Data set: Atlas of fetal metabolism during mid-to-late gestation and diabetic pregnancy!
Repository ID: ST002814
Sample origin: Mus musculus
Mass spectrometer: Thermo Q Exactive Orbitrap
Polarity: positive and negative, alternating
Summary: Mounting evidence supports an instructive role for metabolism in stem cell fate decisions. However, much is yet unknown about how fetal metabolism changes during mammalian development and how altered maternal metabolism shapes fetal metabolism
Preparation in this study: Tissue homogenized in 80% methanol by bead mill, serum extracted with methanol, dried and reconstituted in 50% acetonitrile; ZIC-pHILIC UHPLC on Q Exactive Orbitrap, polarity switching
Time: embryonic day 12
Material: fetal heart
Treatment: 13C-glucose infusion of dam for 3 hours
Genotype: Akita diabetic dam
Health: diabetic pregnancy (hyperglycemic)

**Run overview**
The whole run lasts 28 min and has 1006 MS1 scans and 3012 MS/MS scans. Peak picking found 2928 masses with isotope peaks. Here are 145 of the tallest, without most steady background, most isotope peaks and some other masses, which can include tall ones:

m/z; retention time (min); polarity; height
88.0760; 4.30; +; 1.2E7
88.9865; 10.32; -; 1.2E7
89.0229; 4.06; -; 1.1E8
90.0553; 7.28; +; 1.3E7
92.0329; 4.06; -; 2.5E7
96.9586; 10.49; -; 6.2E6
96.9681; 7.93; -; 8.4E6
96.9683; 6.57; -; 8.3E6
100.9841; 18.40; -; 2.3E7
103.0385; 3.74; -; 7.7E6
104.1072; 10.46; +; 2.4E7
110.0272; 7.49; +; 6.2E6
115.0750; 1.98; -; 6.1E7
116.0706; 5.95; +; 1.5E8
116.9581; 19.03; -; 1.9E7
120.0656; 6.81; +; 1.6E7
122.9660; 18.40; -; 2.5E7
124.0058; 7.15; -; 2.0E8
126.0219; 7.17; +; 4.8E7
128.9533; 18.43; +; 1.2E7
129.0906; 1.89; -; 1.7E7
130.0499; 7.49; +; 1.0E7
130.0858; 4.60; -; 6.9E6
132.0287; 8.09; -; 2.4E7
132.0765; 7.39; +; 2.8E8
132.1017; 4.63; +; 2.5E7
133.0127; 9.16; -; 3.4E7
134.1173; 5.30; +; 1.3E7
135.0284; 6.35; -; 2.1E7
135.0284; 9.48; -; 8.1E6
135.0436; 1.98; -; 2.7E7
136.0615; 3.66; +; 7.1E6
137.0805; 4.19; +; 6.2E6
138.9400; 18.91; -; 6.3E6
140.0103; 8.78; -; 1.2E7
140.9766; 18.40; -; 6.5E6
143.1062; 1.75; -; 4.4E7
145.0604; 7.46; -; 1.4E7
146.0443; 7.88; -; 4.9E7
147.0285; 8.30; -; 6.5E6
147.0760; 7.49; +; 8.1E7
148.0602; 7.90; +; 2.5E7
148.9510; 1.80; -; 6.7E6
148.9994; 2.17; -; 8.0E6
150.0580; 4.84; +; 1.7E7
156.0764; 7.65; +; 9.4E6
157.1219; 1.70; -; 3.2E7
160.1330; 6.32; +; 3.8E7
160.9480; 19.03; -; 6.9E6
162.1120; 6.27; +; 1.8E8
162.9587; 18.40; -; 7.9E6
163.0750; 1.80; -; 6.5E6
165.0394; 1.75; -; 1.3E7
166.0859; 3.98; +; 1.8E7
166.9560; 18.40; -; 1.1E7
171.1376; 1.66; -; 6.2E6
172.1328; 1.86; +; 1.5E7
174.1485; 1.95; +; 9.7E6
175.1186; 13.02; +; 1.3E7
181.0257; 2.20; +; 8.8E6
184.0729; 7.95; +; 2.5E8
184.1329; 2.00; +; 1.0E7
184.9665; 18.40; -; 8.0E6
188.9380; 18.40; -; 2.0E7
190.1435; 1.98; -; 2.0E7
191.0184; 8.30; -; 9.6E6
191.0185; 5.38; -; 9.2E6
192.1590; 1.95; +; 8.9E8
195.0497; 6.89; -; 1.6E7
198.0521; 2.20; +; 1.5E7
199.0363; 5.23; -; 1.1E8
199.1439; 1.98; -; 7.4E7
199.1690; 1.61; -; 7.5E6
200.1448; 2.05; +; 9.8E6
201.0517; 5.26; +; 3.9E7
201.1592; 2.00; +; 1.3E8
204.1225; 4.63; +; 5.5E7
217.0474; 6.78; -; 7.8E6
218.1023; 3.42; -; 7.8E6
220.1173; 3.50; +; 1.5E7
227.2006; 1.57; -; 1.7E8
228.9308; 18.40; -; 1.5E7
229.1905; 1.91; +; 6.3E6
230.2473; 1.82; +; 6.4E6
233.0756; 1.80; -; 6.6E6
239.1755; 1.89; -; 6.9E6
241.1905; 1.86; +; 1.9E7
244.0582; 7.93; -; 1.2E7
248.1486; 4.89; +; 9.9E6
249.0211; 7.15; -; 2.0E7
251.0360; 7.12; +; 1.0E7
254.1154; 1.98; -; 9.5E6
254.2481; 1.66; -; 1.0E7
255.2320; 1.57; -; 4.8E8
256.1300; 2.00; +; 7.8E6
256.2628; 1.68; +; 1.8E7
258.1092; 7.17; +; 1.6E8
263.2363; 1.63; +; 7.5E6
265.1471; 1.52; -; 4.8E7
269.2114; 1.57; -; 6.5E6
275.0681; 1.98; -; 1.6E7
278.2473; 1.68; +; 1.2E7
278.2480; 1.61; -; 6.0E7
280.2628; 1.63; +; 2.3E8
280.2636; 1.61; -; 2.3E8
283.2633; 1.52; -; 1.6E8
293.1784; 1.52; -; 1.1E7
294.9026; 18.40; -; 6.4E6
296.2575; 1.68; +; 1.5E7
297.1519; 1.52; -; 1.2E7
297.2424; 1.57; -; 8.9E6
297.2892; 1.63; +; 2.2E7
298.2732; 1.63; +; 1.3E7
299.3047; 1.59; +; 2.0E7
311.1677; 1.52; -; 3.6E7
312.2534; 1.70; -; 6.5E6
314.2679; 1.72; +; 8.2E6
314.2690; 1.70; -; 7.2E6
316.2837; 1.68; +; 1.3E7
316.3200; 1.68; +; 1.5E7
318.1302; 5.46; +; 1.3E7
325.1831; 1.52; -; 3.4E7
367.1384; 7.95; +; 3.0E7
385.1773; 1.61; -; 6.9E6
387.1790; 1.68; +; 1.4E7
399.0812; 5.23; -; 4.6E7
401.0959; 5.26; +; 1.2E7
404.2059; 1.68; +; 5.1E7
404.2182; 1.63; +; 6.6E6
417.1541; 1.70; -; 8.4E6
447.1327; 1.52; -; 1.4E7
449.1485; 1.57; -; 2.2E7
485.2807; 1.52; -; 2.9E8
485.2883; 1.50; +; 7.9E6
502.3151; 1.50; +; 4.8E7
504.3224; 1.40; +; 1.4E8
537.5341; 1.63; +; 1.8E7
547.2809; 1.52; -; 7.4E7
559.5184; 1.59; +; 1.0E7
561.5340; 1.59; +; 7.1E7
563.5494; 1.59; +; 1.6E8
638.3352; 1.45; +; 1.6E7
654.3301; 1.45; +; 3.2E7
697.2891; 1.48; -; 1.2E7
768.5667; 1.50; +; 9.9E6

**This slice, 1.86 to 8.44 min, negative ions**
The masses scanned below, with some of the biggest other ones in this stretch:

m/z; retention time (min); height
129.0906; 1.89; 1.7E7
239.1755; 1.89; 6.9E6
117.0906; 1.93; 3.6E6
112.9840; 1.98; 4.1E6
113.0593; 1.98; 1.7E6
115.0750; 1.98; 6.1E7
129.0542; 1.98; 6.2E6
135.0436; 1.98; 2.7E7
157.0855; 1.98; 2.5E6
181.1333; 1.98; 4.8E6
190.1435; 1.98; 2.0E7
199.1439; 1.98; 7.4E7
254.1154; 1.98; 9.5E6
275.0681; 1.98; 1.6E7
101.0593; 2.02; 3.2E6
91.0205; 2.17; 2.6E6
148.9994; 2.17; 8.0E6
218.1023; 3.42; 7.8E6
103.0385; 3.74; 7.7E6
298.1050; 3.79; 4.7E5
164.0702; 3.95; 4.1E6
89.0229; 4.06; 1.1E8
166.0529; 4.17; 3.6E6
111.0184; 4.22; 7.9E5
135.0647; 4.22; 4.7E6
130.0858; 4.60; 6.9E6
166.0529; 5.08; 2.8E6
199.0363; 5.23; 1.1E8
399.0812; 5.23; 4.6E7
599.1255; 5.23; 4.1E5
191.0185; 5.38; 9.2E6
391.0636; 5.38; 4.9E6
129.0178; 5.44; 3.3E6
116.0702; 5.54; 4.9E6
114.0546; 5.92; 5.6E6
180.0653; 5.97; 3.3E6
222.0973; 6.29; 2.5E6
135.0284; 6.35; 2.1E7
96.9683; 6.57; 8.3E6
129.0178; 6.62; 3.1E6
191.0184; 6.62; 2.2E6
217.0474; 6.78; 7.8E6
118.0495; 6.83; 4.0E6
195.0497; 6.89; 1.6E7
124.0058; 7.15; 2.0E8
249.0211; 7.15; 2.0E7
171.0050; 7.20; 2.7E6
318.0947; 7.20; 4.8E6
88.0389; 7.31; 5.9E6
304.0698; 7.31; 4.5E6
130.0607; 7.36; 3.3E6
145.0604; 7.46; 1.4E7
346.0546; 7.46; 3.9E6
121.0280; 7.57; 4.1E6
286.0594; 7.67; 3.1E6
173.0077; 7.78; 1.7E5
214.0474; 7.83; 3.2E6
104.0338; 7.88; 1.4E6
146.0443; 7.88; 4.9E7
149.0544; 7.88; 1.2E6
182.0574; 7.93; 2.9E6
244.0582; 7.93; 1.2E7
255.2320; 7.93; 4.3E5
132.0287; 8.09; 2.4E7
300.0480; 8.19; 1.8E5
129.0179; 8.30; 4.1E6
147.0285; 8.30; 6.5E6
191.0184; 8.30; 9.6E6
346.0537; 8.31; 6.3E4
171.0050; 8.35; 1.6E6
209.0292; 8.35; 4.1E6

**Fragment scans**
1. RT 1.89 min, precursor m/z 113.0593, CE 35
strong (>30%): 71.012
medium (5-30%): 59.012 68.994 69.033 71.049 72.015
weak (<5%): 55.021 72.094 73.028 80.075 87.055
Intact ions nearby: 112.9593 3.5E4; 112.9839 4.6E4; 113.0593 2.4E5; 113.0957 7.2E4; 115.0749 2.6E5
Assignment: Neutral losses: C2H2O to 71.049, C3H6 to 71.012.

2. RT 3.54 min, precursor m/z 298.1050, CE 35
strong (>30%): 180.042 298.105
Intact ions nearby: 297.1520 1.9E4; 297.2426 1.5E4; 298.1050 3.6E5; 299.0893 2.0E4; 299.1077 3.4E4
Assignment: Ranked ion formulas (unconfirmed): C12H16N3O6- 0.08.

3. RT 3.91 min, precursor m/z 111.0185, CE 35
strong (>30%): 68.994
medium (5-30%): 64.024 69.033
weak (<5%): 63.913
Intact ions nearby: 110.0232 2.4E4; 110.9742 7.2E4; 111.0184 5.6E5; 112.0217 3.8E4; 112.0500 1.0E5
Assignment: Likely inorganic or metal-containing ion. This scan alone may not settle the call.

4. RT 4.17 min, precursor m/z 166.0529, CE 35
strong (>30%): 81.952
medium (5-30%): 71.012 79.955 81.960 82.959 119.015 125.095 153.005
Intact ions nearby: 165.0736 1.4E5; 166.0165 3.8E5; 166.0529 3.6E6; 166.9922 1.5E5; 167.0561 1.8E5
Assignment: Likely inorganic or metal-containing ion. This scan alone may not settle the call.

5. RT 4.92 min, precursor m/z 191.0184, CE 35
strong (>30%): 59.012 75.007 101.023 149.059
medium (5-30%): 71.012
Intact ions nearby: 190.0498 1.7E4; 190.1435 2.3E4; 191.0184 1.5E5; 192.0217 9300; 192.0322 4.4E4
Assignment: Ion formula C6H7O7-; adduct and structure open. This scan alone may not settle the call.

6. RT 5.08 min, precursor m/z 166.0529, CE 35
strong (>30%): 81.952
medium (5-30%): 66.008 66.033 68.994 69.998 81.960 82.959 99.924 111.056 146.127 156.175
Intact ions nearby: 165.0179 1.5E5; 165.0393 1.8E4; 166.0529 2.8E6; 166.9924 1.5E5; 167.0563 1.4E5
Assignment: No confident match or formula.

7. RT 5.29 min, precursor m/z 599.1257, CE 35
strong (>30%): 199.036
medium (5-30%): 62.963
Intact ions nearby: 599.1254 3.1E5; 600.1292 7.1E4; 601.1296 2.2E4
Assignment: Ranked ion formulas (unconfirmed): C26H23N4O13- 0.13.

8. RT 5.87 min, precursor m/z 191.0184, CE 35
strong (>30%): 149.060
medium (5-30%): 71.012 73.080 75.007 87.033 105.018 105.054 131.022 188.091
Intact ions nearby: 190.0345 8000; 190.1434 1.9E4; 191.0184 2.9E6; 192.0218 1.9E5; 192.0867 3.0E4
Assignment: Best ion formula, uncertain: C6H7O7-. This scan alone may not settle the call. Some main peaks are unassigned, so the spectrum may be mixed.

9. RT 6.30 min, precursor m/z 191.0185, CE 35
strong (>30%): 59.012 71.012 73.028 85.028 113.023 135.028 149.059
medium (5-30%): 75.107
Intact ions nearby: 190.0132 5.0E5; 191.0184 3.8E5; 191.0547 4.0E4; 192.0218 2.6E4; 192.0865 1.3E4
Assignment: Ion formula C6H7O7-; adduct and structure open. This scan alone may not settle the call. Some main peaks are unassigned, so the spectrum may be mixed.

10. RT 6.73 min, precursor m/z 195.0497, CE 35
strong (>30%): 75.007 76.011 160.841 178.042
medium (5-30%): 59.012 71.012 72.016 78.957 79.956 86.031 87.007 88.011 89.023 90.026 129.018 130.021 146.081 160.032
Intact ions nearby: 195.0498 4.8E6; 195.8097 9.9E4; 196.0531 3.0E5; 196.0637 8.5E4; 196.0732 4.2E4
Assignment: Ion formula C6H11O7-; adduct and structure open. Some main peaks are unassigned, so the spectrum may be mixed.

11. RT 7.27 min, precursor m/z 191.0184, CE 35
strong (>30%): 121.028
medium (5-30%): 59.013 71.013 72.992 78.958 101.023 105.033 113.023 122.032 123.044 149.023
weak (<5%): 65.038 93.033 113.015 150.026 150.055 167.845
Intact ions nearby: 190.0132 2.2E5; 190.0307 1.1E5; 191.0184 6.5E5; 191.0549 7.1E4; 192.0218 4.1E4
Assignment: Ion formula C6H7O7-; adduct and structure open. This scan alone may not settle the call. Some main peaks are unassigned, so the spectrum may be mixed.

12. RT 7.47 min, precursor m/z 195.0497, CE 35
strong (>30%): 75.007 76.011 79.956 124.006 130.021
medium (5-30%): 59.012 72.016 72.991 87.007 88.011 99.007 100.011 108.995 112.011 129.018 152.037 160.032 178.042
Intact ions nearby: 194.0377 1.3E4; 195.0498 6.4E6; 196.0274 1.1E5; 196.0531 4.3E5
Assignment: Ion formula C6H11O7-; adduct and structure open. Some main peaks are unassigned, so the spectrum may be mixed.

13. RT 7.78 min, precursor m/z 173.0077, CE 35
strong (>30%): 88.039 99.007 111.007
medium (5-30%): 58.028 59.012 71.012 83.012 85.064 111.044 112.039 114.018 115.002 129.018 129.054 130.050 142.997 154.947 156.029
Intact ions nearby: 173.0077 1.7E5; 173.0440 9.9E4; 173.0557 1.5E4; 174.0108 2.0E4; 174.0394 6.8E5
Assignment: C6H5O6-; most likely C6H6O6 as [M-H]-. No structure assigned. Some main peaks are unassigned, so the spectrum may be mixed.

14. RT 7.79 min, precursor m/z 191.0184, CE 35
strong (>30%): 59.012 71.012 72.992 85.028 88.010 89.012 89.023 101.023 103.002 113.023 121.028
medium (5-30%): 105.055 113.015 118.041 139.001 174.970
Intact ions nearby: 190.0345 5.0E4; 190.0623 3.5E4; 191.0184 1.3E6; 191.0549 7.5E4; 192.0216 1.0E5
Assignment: Best ion formula, uncertain: C6H7O7-. Some main peaks are unassigned, so the spectrum may be mixed.

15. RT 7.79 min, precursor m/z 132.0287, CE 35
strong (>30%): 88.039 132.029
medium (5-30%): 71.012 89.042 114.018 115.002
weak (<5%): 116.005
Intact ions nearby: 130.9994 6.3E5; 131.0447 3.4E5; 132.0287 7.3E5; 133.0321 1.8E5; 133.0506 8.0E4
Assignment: Neutral losses: NH3 to 115.002, CO2 to 88.039.

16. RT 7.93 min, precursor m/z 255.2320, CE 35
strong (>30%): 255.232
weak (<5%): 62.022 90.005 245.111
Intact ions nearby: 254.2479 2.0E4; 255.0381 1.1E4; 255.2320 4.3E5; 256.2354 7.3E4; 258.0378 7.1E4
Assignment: Best ion formula, uncertain: C16H31O2-.

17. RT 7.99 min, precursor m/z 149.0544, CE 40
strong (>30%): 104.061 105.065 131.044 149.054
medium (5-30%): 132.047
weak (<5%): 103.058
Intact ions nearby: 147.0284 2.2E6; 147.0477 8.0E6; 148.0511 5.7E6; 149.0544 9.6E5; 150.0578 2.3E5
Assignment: Neutral losses: H2O to 131.044, CO2 to 105.065.

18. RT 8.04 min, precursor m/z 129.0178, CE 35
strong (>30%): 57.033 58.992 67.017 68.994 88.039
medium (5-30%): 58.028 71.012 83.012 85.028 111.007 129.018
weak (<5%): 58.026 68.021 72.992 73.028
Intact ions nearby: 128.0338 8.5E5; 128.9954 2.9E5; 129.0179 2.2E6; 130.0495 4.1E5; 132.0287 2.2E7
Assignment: Neutral losses: H2O to 111.007, CO2 to 85.028, CH2O2 to 83.012.

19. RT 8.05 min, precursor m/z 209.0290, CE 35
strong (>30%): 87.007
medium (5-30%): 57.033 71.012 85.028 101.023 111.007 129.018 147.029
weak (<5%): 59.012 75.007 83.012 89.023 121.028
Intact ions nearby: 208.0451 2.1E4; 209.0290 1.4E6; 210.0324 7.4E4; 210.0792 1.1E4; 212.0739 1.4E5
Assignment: Ion formula C6H9O8-; adduct and structure open.

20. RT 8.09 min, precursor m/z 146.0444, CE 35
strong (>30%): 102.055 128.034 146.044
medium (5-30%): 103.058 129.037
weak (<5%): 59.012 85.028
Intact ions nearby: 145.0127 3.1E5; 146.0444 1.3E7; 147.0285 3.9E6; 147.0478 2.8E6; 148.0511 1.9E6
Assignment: Neutral losses: H2O to 128.034, CO2 to 102.055.

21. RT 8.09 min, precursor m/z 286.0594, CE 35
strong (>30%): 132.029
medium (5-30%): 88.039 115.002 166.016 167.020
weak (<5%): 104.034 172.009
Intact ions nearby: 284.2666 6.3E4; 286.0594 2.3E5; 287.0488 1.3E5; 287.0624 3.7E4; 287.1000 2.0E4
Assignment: Best ion formula, uncertain: C8H16NO8S-. This scan alone may not settle the call.

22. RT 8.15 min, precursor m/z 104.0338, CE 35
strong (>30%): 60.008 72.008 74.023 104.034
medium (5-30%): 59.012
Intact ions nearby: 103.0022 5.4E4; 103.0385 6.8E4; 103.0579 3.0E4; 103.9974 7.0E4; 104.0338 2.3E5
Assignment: Neutral losses: CH2O to 74.023, CH4O to 72.008.

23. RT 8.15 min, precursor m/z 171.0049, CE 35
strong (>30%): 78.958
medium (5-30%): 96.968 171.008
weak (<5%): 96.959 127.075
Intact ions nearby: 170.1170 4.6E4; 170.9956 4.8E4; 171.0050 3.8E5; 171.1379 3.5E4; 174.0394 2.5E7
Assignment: C3H8O6P-; most likely C3H9O6P as [M-H]-. No structure assigned. Some main peaks are unassigned, so the spectrum may be mixed.

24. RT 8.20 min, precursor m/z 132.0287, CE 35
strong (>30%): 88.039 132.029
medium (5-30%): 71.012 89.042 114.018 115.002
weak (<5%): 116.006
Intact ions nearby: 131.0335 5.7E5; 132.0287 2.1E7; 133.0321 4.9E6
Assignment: Neutral losses: NH3 to 115.002, CO2 to 88.039.

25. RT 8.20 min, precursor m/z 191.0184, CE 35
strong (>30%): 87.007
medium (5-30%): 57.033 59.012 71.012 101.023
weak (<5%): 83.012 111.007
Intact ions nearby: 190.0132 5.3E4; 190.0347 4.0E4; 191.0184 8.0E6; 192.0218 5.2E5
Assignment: C6H7O7-; most likely C6H8O7 as [M-H]-. No structure assigned. Some main peaks are unassigned, so the spectrum may be mixed.

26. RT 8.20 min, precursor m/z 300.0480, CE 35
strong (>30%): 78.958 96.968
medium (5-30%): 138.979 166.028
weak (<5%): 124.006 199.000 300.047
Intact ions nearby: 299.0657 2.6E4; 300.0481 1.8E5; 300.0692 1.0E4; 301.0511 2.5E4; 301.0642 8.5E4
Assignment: Ion formula C8H15NO9P-; adduct and structure open. This scan alone may not settle the call. Some main peaks are unassigned, so the spectrum may be mixed.

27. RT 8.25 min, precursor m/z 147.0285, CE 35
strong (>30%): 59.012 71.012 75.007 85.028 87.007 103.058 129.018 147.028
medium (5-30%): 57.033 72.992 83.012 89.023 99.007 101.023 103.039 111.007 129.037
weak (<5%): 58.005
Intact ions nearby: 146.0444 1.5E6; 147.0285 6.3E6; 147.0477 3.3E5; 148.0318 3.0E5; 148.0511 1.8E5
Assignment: Neutral losses: H2O to 129.018, 2 H2O to 111.007, CH2O2 to 101.023, C2H4O2 to 87.007.

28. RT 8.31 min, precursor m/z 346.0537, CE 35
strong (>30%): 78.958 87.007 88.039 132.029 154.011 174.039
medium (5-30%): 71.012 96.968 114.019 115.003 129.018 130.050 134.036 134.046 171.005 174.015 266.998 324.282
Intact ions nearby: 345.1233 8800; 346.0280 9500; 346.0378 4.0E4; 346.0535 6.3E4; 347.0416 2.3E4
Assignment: Ion formula C10H13N5O7P-; adduct and structure open. Class: Purine nucleotides. This scan alone may not settle the call.
Peak assignments: 174.039 C4H6N4O4-•; 134.046 C4H8NO4-

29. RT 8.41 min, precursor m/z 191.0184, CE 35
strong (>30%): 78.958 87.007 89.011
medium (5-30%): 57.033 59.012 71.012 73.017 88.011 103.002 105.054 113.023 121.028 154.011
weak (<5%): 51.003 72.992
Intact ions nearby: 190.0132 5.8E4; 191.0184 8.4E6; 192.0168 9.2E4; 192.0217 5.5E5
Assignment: C6H7O7-; most likely C6H8O7 as [M-H]-. No structure assigned. Some main peaks are unassigned, so the spectrum may be mixed.

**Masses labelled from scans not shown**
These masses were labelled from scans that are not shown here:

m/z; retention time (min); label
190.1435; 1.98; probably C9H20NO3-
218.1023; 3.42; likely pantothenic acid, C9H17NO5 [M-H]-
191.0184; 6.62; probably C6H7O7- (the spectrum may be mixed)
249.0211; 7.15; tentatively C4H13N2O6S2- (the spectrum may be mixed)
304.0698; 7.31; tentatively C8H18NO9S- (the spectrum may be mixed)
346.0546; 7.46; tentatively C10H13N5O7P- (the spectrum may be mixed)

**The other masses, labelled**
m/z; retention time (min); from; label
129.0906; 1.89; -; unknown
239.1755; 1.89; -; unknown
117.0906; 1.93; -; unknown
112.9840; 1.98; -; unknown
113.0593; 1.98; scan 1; unknown
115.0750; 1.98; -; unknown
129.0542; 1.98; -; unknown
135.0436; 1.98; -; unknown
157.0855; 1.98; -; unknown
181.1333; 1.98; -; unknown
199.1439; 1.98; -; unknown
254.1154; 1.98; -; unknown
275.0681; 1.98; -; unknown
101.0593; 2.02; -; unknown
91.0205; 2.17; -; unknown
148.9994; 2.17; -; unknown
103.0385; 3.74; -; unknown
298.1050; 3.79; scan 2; unknown
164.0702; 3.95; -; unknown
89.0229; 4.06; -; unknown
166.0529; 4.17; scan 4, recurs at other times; probably an inorganic or metal-containing ion (perhaps background, or a peak's tail)
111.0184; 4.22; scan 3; probably an inorganic or metal-containing ion
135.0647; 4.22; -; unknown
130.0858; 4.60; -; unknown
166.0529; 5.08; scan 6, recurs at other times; unknown (perhaps background, or a peak's tail)
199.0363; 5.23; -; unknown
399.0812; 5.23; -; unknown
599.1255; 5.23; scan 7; unknown
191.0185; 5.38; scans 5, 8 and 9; probably C6H7O7-
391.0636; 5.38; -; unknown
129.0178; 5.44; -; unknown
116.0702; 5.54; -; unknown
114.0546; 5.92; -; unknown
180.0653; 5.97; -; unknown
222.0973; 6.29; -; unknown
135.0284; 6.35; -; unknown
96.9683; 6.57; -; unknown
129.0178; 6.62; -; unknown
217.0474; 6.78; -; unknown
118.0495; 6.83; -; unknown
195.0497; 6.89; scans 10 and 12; probably C6H11O7- (the spectrum may be mixed)
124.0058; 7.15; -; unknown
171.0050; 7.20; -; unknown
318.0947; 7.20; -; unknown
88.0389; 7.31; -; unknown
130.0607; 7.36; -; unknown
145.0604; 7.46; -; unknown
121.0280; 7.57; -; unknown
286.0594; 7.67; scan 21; tentatively C8H16NO8S-
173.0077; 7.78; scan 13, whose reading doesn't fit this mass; unknown
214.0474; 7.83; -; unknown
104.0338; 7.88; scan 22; unknown
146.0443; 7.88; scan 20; unknown
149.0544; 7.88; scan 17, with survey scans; probably an isotope peak of 148.0511
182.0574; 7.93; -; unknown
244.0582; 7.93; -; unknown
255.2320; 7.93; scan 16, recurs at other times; tentatively C16H31O2- (perhaps background, or a peak's tail)
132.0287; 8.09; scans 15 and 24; unknown
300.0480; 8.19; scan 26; probably C8H15NO9P- (the spectrum may be mixed)
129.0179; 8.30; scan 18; unknown
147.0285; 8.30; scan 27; unknown
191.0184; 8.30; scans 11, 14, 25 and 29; probably C6H8O7 [M-H]- (the spectrum may be mixed)
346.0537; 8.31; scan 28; probably C10H13N5O7P-
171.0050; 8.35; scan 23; probably C3H9O6P [M-H]- (the spectrum may be mixed)
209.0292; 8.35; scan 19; probably C6H9O8-